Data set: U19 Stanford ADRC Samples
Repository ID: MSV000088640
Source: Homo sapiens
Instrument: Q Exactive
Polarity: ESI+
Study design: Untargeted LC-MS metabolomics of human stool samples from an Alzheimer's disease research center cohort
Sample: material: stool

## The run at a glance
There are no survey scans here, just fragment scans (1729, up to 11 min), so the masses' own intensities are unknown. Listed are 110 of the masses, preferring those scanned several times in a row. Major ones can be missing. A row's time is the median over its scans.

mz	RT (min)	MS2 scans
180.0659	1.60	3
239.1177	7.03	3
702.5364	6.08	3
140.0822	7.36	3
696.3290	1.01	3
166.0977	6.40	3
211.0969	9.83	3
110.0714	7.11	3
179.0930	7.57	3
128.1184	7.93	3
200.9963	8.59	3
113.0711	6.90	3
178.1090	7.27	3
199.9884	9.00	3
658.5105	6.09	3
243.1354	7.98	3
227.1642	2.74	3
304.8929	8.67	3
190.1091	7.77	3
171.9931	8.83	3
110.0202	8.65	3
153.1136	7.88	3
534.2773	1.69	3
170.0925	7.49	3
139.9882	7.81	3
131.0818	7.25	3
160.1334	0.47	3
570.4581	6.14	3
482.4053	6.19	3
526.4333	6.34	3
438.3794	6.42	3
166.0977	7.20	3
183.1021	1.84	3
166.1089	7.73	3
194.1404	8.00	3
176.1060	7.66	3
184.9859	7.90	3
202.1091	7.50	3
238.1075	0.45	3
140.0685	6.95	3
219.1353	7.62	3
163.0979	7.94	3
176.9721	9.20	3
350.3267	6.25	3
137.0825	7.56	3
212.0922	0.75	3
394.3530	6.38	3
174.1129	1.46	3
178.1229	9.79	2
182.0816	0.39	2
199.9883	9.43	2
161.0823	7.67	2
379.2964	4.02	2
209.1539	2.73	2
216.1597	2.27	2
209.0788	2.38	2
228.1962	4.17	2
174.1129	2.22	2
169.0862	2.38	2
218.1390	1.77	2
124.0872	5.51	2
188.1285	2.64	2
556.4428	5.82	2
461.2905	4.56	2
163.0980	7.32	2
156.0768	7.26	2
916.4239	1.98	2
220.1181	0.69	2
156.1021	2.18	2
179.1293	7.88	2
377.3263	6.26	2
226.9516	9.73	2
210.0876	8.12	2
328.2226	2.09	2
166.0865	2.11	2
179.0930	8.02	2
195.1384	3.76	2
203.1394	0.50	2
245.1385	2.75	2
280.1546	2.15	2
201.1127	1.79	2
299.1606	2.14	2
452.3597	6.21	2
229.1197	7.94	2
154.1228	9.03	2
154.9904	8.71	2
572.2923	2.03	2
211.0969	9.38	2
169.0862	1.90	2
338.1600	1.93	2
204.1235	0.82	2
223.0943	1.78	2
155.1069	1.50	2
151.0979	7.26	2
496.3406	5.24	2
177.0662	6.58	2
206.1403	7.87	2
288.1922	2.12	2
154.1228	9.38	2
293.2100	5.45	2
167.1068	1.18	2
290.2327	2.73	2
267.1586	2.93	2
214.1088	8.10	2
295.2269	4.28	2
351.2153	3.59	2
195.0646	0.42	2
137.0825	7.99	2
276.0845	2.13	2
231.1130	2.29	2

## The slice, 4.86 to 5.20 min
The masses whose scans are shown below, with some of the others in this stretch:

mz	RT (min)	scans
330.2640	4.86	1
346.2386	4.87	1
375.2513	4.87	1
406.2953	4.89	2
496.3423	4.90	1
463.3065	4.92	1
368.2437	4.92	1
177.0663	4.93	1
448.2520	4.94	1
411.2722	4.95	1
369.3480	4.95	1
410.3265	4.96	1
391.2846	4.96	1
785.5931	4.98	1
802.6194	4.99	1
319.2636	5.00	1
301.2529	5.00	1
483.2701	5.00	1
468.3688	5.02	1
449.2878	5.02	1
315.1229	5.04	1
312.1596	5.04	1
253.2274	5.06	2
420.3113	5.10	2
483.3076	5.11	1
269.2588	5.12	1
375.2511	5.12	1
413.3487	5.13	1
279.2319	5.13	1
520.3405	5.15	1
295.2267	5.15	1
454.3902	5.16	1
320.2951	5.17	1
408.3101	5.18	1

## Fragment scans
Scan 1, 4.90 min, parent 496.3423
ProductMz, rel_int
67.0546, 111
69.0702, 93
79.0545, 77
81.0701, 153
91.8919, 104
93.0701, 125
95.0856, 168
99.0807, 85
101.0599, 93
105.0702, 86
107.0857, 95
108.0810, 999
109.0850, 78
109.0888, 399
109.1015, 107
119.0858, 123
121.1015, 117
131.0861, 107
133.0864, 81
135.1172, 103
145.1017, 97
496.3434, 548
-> Ion formula probably C31H46NO4+.
Peaks:
67.0546 = C5H7+
69.0702 = C5H9+
79.0545 = C6H7+
81.0701 = C6H9+
93.0701 = C7H9+
95.0856 = C7H11+
99.0807 = C6H11O+
101.0599 = C5H9O2+
105.0702 = C8H9+
107.0857 = C8H11+
108.0810 = C7H10N+
109.1015 = C8H13+
119.0858 = C9H11+
121.1015 = C9H13+
131.0861 = C10H11+
135.1172 = C10H15+
145.1017 = C11H13+
496.3434 = C31H46NO4+ precursor

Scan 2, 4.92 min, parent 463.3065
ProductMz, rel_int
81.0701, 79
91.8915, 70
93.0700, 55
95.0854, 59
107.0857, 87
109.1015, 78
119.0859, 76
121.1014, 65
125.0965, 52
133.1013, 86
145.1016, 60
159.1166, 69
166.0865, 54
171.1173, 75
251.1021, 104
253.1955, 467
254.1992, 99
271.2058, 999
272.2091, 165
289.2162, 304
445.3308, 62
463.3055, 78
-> Likely formula C27H42O6 ([M+H]+, ion C27H43O6+).
Peaks:
81.0701 = C6H9+
93.0700 = C7H9+
95.0854 = C7H11+
107.0857 = C8H11+
109.1015 = C8H13+
119.0859 = C9H11+
121.1014 = C9H13+
125.0965 = C8H13O+
133.1013 = C10H13+
145.1016 = C11H13+
159.1166 = C12H15+
171.1173 = C13H15+
253.1955 = C19H25+
271.2058 = C19H27O+
289.2162 = C19H29O2+
463.3055 = C27H43O6+ precursor

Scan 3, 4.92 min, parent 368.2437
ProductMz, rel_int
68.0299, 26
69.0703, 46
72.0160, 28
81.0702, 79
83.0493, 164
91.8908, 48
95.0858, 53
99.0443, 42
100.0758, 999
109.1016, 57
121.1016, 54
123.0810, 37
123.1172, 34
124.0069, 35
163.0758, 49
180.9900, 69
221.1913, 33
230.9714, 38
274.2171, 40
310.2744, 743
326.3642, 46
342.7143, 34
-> Ion formula probably C20H34NO5+.
Peaks:
69.0703 = C5H9+
81.0702 = C6H9+
83.0493 = C5H7O+
95.0858 = C7H11+
99.0443 = C5H7O2+
109.1016 = C8H13+
121.1016 = C9H13+
163.0758 = C10H11O2+

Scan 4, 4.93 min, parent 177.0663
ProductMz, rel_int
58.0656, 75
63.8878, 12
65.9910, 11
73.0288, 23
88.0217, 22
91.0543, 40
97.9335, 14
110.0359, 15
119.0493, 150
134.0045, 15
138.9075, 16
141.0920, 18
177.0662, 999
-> Ion formula C9H9N2O2+; adduct and structure open.
Peaks:
73.0288 = C3H5O2+
91.0543 = C7H7+ (loss of C2H2N2O2)
110.0359 = C6H6O2+•
119.0493 = C8H7O+ (loss of CH2N2O)
177.0662 = C9H9N2O2+ precursor

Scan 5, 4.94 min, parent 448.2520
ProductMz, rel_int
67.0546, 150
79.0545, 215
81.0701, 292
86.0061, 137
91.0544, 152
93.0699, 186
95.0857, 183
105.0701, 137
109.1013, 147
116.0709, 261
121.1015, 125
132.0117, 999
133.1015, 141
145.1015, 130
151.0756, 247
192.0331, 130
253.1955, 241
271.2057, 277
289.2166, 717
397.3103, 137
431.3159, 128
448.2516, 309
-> Formula C25H37NO4S ([M+H]+), rings plus double bonds: 8. No structure assigned.
Peaks:
67.0546 = C5H7+
79.0545 = C6H7+
81.0701 = C6H9+
86.0061 = C3H4NS+
91.0544 = C7H7+
93.0699 = C7H9+
95.0857 = C7H11+
105.0701 = C8H9+
109.1013 = C8H13+
116.0709 = C5H10NO2+
121.1015 = C9H13+
132.0117 = C4H6NO2S+
133.1015 = C10H13+
145.1015 = C11H13+
151.0756 = C9H11O2+
192.0331 = C6H10NO4S+
253.1955 = C19H25+
271.2057 = C19H27O+
289.2166 = C19H29O2+
448.2516 = C25H38NO4S+ precursor

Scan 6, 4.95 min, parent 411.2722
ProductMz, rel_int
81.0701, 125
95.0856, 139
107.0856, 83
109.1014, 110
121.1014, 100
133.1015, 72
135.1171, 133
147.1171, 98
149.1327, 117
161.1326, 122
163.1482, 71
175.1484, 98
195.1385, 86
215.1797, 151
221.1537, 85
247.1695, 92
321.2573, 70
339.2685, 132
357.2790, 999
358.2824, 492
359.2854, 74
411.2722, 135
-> Low-mass fragments fit 163.1482 C12H19+, 161.1326 C12H17+, 149.1327 C11H17+, 147.1171 C11H15+, 135.1171 C10H15+, 133.1015 C10H13+, 121.1014 C9H13+, 109.1014 C8H13+, 107.0856 C8H11+, 95.0856 C7H11+, 81.0701 C6H9+. No confident formula. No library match.

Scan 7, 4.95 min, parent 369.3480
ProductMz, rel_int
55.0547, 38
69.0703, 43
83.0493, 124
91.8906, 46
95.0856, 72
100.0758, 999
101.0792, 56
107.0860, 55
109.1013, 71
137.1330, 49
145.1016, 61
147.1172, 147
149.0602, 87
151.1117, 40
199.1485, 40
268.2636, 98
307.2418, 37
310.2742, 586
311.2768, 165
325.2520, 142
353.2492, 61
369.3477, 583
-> Ion formula C22H45N2O2+; adduct and structure open. This scan alone may not settle the call.
Peaks:
69.0703 = C5H9+
83.0493 = C5H7O+
95.0856 = C7H11+
100.0758 = C5H10NO+
107.0860 = C8H11+
109.1013 = C8H13+
137.1330 = C10H17+
145.1016 = C11H13+
147.1172 = C11H15+
199.1485 = C15H19+
268.2636 = C17H34NO+
310.2742 = C19H36NO2+ (loss of C3H9N)
369.3477 = C22H45N2O2+ precursor

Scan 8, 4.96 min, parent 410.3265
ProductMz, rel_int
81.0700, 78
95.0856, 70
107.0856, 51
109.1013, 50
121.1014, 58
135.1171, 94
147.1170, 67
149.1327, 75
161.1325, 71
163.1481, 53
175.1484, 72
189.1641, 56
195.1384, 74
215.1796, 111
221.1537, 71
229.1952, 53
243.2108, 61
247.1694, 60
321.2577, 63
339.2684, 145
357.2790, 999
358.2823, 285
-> [M+NH4]+ of Deoxycholic acid (C24H40O4); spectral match. CC(CCC(=O)O)C1CCC2C3CCC4CC(O)CCC4(C)C3CC(O)C12C The spectrum does not separate it from ChenoDeoxyCholic acid (CC(CCC(=O)O)C1CCC2C3C(O)CC4CC(O)CCC4(C)C3CCC12C). (Lipids and lipid-like molecules / Steroids and steroid derivatives).
Peaks:
81.0700 = C6H9+
95.0856 = C7H11+
107.0856 = C8H11+
109.1013 = C8H13+
121.1014 = C9H13+
135.1171 = C10H15+
147.1170 = C11H15+
149.1327 = C11H17+
161.1325 = C12H17+
163.1481 = C12H19+
175.1484 = C13H19+
189.1641 = C14H21+
195.1384 = C12H19O2+
215.1796 = C16H23+
221.1537 = C14H21O2+
321.2577 = C24H33+
339.2684 = C24H35O+
357.2790 = C24H37O2+ (loss of 2 H2O + NH3)

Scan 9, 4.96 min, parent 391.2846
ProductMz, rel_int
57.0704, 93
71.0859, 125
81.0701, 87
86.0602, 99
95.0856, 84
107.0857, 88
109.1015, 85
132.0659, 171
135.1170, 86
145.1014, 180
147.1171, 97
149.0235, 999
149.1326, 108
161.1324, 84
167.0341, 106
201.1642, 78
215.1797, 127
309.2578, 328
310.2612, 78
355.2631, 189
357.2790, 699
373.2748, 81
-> Ion formula C24H39O4+; adduct and structure open. Possibly formed in the source.
Peaks:
57.0704 = C4H9+
71.0859 = C5H11+
81.0701 = C6H9+
95.0856 = C7H11+
107.0857 = C8H11+
109.1015 = C8H13+
135.1170 = C10H15+
145.1014 = C11H13+
147.1171 = C11H15+
149.0235 = C8H5O3+
149.1326 = C11H17+
161.1324 = C12H17+
167.0341 = C8H7O4+
201.1642 = C15H21+
215.1797 = C16H23+
309.2578 = C23H33+
355.2631 = C24H35O2+ (loss of 2 H2O)
373.2748 = C24H37O3+ (loss of H2O)

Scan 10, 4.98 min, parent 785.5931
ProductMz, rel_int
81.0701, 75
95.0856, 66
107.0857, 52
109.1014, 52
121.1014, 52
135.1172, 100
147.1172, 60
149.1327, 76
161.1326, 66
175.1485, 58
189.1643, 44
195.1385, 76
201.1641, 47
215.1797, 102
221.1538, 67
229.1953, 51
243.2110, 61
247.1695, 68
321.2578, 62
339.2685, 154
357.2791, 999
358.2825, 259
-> Appears at about the same time as scan 8, and the two masses fit one molecule, C24H40O4, as [M+NH4]+ there and [2M+H]+ here. The ion is then C48H81O8+.
Peaks:
81.0701 = C6H9+
95.0856 = C7H11+
107.0857 = C8H11+
109.1014 = C8H13+
121.1014 = C9H13+
135.1172 = C10H15+
147.1172 = C11H15+
149.1327 = C11H17+
161.1326 = C12H17+
175.1485 = C13H19+
189.1643 = C14H21+
195.1385 = C12H19O2+
201.1641 = C15H21+
215.1797 = C16H23+
221.1538 = C14H21O2+
229.1953 = C17H25+
243.2110 = C18H27+
247.1695 = C16H23O2+
321.2578 = C24H33+
339.2685 = C24H35O+
357.2791 = C24H37O2+

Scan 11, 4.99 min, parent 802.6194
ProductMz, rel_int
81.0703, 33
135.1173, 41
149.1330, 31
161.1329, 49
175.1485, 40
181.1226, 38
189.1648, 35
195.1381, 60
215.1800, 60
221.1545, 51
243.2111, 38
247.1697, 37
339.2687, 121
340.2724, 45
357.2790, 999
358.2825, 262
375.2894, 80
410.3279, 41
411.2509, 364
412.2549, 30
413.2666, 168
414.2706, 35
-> Appears at about the same time as scan 8, and the two masses fit one molecule, C24H40O4, as [M+NH4]+ there and [2M+NH4]+ here. So this ion is probably C48H84NO8+.
Peaks:
135.1173 = C10H15+
161.1329 = C12H17+
195.1381 = C12H19O2+
215.1800 = C16H23+
221.1545 = C14H21O2+
339.2687 = C24H35O+
357.2790 = C24H37O2+
375.2894 = C24H39O3+
410.3279 = C24H44NO4+

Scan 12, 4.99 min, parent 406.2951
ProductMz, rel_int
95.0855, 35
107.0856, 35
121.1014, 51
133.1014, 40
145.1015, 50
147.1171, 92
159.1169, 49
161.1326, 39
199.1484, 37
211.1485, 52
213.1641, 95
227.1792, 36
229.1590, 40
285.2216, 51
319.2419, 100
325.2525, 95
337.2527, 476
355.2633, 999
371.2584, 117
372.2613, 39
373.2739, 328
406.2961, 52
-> Ion formula C24H40NO4+; adduct and structure open.

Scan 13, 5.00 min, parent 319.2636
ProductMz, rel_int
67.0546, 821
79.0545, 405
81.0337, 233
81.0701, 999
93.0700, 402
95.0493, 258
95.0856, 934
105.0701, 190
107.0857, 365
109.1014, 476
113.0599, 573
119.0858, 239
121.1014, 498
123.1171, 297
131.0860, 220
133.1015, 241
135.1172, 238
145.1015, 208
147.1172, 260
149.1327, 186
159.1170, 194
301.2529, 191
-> Ion formula C21H35O2+; adduct and structure open.
Peaks:
67.0546 = C5H7+
79.0545 = C6H7+
81.0337 = C5H5O+
81.0701 = C6H9+
93.0700 = C7H9+
95.0493 = C6H7O+
95.0856 = C7H11+
105.0701 = C8H9+
107.0857 = C8H11+
109.1014 = C8H13+
113.0599 = C6H9O2+
119.0858 = C9H11+
121.1014 = C9H13+
123.1171 = C9H15+
131.0860 = C10H11+
133.1015 = C10H13+
135.1172 = C10H15+
145.1015 = C11H13+
147.1172 = C11H15+
149.1327 = C11H17+
159.1170 = C12H15+
301.2529 = C21H33O+ (loss of H2O)

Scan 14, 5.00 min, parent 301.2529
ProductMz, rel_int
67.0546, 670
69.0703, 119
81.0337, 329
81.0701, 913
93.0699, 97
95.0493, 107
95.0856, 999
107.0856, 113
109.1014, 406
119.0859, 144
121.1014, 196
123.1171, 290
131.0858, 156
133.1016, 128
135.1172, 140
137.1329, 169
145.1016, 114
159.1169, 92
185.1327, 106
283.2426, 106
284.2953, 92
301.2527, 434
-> Ion formula C21H33O+; adduct and structure open.
Peaks:
67.0546 = C5H7+
69.0703 = C5H9+
81.0337 = C5H5O+
81.0701 = C6H9+
93.0699 = C7H9+
95.0493 = C6H7O+
95.0856 = C7H11+
107.0856 = C8H11+
109.1014 = C8H13+
119.0859 = C9H11+
121.1014 = C9H13+
123.1171 = C9H15+
131.0858 = C10H11+
133.1016 = C10H13+
135.1172 = C10H15+
137.1329 = C10H17+
145.1016 = C11H13+
159.1169 = C12H15+
185.1327 = C14H17+
283.2426 = C21H31+ (loss of H2O)
301.2527 = C21H33O+ precursor

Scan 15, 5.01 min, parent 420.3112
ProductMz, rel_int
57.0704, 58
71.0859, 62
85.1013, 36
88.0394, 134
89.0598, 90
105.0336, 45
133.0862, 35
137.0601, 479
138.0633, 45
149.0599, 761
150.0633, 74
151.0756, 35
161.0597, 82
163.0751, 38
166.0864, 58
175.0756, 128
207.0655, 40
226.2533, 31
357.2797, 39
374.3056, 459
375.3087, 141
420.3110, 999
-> Likely formula C25H41NO4 ([M+H]+, ion C25H42NO4+).
Peaks:
57.0704 = C4H9+
71.0859 = C5H11+
85.1013 = C6H13+
88.0394 = C3H6NO2+
105.0336 = C7H5O+
137.0601 = C8H9O2+
149.0599 = C9H9O2+
151.0756 = C9H11O2+
161.0597 = C10H9O2+
163.0751 = C10H11O2+
166.0864 = C9H12NO2+
175.0756 = C11H11O2+
207.0655 = C11H11O4+
226.2533 = C15H32N+
357.2797 = C24H37O2+ (loss of CH5NO2)
374.3056 = C24H40NO2+ (loss of CH2O2)
420.3110 = C25H42NO4+ precursor

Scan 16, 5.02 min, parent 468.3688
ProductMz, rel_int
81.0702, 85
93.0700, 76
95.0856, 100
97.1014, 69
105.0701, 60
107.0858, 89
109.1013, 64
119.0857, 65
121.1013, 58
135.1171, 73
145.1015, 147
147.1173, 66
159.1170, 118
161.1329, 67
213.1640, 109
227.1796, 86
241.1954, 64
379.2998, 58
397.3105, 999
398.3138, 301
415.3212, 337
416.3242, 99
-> [M+NH4]+ of trihydroxycholestanoic acid (C27H46O5); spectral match. CC(CCCC(C)C1CCC2C3C(O)CC4CC(O)CCC4(C)C3CC(O)C12C)C(=O)O.
Peaks:
81.0702 = C6H9+
93.0700 = C7H9+
95.0856 = C7H11+
97.1014 = C7H13+
105.0701 = C8H9+
107.0858 = C8H11+
109.1013 = C8H13+
119.0857 = C9H11+
121.1013 = C9H13+
135.1171 = C10H15+
145.1015 = C11H13+
147.1173 = C11H15+
159.1170 = C12H15+
161.1329 = C12H17+
213.1640 = C16H21+
227.1796 = C17H23+
241.1954 = C18H25+
379.2998 = C27H39O+
397.3105 = C27H41O2+
415.3212 = C27H43O3+ (loss of 2 H2O + NH3)

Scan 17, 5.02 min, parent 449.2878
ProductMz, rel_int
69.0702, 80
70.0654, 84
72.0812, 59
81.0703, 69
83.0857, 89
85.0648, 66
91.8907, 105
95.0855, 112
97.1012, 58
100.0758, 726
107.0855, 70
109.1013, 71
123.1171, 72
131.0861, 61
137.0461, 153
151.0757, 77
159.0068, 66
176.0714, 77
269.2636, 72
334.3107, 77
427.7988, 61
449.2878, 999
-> Low-mass fragments fit 137.0461 C5H5N4O+, 131.0861 C10H11+, 123.1171 C9H15+, 109.1013 C8H13+, 107.0855 C8H11+, 100.0758 C5H10NO+, 97.1012 C7H13+, 95.0855 C7H11+, 85.0648 C5H9O+, 83.0857 C6H11+, 81.0703 C6H9+, 72.0812 C4H10N+, 70.0654 C4H8N+, 69.0702 C5H9+. No confident formula. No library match.

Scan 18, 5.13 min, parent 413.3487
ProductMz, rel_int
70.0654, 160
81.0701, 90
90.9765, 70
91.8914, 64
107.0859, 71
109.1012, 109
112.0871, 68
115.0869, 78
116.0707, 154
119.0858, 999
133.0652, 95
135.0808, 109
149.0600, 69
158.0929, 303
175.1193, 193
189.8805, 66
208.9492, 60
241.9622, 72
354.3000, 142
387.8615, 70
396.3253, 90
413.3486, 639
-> Likely C16:0 N-Acyl Arginine, CCCCCCCCCCCCCCCC(=O)NC(CCCN=C(N)N)C(=O)O or a close isomer (C22H44N4O3, [M+H]+). Class: Carboxylic acids and derivatives.
Peaks:
70.0654 = C4H8N+
81.0701 = C6H9+
107.0859 = C8H11+
109.1012 = C8H13+
112.0871 = C5H10N3+
115.0869 = C5H11N2O+
116.0707 = C5H10NO2+
119.0858 = C9H11+
133.0652 = C9H9O+
135.0808 = C9H11O+
149.0600 = C9H9O2+
158.0929 = C6H12N3O2+
175.1193 = C6H15N4O2+
354.3000 = C21H40NO3+ (loss of CH5N3)
413.3486 = C22H45N4O3+ precursor
Ranked candidates for C22H44N4O3 [M+H]+:
C16:0 N-Acyl Arginine, CCCCCCCCCCCCCCCC(=O)NC(CCCN=C(N)N)C(=O)O, p=0.17
not listed, p=0.83

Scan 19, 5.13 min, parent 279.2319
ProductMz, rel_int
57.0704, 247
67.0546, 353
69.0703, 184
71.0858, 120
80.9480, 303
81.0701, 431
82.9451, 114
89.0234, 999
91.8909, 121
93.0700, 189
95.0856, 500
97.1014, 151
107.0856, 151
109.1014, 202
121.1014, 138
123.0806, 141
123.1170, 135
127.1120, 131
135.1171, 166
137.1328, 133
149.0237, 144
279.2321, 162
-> Ion formula C18H31O2+; adduct and structure open.
Peaks:
57.0704 = C4H9+
67.0546 = C5H7+
69.0703 = C5H9+
71.0858 = C5H11+
81.0701 = C6H9+
93.0700 = C7H9+
95.0856 = C7H11+
97.1014 = C7H13+
107.0856 = C8H11+
109.1014 = C8H13+
121.1014 = C9H13+
123.0806 = C8H11O+
123.1170 = C9H15+
127.1120 = C8H15O+
135.1171 = C10H15+
137.1328 = C10H17+
279.2321 = C18H31O2+ precursor

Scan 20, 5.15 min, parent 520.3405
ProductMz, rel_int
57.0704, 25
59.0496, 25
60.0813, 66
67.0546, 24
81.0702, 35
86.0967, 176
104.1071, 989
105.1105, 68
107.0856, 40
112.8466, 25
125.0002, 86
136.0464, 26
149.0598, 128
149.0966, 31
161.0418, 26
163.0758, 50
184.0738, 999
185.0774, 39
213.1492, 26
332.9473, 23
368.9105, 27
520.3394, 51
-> lysophosphatidylcholine; LPC 18:2; C26H50NO7P; [M+H]+.
Peaks:
60.0813 = C3H10N+
86.0967 = C5H12N+
104.1071 = C5H14NO+
107.0856 = C8H11+
125.0002 = C2H6O4P+
149.0598 = C9H9O2+
163.0758 = C10H11O2+
184.0738 = C5H15NO4P+
520.3394 = C26H51NO7P+ precursor

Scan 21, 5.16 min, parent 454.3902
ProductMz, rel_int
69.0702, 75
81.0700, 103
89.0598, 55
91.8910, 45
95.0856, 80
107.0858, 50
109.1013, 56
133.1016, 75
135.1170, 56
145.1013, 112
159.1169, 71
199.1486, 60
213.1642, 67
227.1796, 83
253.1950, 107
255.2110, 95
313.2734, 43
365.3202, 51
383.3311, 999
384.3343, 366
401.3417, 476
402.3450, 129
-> 5beta-cholestane-3alpha,7alpha,12alpha,26-tetrol, CC(CO)CCCC(C)C1CCC2C3C(O)CC4CC(O)CCC4(C)C3CC(O)C12C or a close isomer (C27H48O4, [M+NH4]+). Class: Steroids and steroid derivatives.
Peaks:
69.0702 = C5H9+
81.0700 = C6H9+
95.0856 = C7H11+
107.0858 = C8H11+
109.1013 = C8H13+
133.1016 = C10H13+
135.1170 = C10H15+
145.1013 = C11H13+
159.1169 = C12H15+
199.1486 = C15H19+
213.1642 = C16H21+
227.1796 = C17H23+
313.2734 = C19H37O3+
365.3202 = C27H41+
383.3311 = C27H43O+
401.3417 = C27H45O2+ (loss of 2 H2O + NH3)
Ranked candidates for C27H48O4 [M+NH4]+:
5beta-cholestane-3alpha,7alpha,12alpha,26-tetrol, CC(CO)CCCC(C)C1CCC2C3C(O)CC4CC(O)CCC4(C)C3CC(O)C12C, p=0.41
5beta-Cholestane-3alpha,7alpha,12alpha,23-tetrol, CC(C)CC(O)CC(C)C1CCC2C3C(O)CC4CC(O)CCC4(C)C3CC(O)C12C, p=0.05
Cholestane-3,7,12,25-tetrol, CC(CCCC(C)(C)O)C1CCC2C3C(O)CC4CC(O)CCC4(C)C3CC(O)C12C, p=0.04
5alpha-Cholestane-3alpha,7alpha,16alpha,26-tetrol, CC(CO)CCCC(C)C1C(O)CC2C3C(O)CC4CC(O)CCC4(C)C3CCC21C, p=0.04
5beta-cholestane-3alpha,7alpha,12alpha,24-tetrol, CC(C)C(O)CCC(C)C1CCC2C3C(O)CC4CC(O)CCC4(C)C3CC(O)C12C, p=0.03
not listed, p=0.43

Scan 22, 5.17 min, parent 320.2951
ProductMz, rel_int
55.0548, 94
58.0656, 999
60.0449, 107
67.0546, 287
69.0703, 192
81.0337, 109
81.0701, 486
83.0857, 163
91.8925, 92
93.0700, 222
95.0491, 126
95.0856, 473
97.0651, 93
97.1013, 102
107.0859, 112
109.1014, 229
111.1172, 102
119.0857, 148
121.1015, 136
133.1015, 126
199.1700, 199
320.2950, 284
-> Ion formula C21H38NO+; adduct and structure open.
Peaks:
55.0548 = C4H7+
58.0656 = C3H8N+
60.0449 = C2H6NO+
67.0546 = C5H7+
69.0703 = C5H9+
81.0337 = C5H5O+
81.0701 = C6H9+
83.0857 = C6H11+
93.0700 = C7H9+
95.0491 = C6H7O+
95.0856 = C7H11+
97.0651 = C6H9O+
97.1013 = C7H13+
107.0859 = C8H11+
109.1014 = C8H13+
111.1172 = C8H15+
119.0857 = C9H11+
121.1015 = C9H13+
133.1015 = C10H13+
320.2950 = C21H38NO+ precursor

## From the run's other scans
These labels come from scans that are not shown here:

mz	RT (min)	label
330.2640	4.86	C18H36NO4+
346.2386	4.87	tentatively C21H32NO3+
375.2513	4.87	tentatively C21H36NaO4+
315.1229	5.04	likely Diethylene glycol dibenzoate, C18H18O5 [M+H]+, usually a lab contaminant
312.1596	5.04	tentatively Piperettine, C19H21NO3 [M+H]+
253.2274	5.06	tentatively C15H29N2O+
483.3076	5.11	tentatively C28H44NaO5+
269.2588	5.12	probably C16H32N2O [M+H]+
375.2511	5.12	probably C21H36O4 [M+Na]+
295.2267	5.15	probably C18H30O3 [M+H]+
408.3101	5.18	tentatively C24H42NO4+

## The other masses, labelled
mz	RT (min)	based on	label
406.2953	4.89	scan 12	probably C24H40NO4+
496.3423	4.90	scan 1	tentatively C31H46NO4+
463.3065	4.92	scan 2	probably C27H42O6 [M+H]+
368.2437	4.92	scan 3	tentatively C20H34NO5+
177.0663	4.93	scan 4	C9H9N2O2+
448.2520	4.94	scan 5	probably C25H37NO4S [M+H]+
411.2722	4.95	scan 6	unknown
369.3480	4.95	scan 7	probably C22H45N2O2+
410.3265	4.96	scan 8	putatively Deoxycholic acid or an isomer, C24H40O4 [M+NH4]+
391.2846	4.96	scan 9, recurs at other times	C24H39O4+ (perhaps background, or a peak's tail)
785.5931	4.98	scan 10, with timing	probably [2M+H]+ of the molecule that gives 410.3265 (putatively Deoxycholic acid or an isomer)
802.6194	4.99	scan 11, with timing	probably [2M+NH4]+ of the molecule that gives 410.3265 (putatively Deoxycholic acid or an isomer)
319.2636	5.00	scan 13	C21H35O2+
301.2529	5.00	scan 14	C21H33O+
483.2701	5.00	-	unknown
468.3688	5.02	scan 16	putatively trihydroxycholestanoic acid, C27H46O5 [M+NH4]+
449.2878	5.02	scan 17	unknown
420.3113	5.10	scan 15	probably C25H41NO4 [M+H]+
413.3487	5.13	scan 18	likely C16:0 N-Acyl Arginine or an isomer, C22H44N4O3 [M+H]+
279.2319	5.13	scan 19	C18H31O2+
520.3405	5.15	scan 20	LPC 18:2, C26H50NO7P [M+H]+
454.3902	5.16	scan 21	5beta-cholestane-3alpha,7alpha,12alpha,26-tetrol or an isomer, C27H48O4 [M+NH4]+
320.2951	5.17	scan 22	C21H38NO+

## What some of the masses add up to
- At 4.96 min, 3 masses probably come from one molecule, putatively Deoxycholic acid or an isomer (C24H40O4): 410.3265 [M+NH4]+, 785.5931 [2M+H]+ and 802.6194 [2M+NH4]+.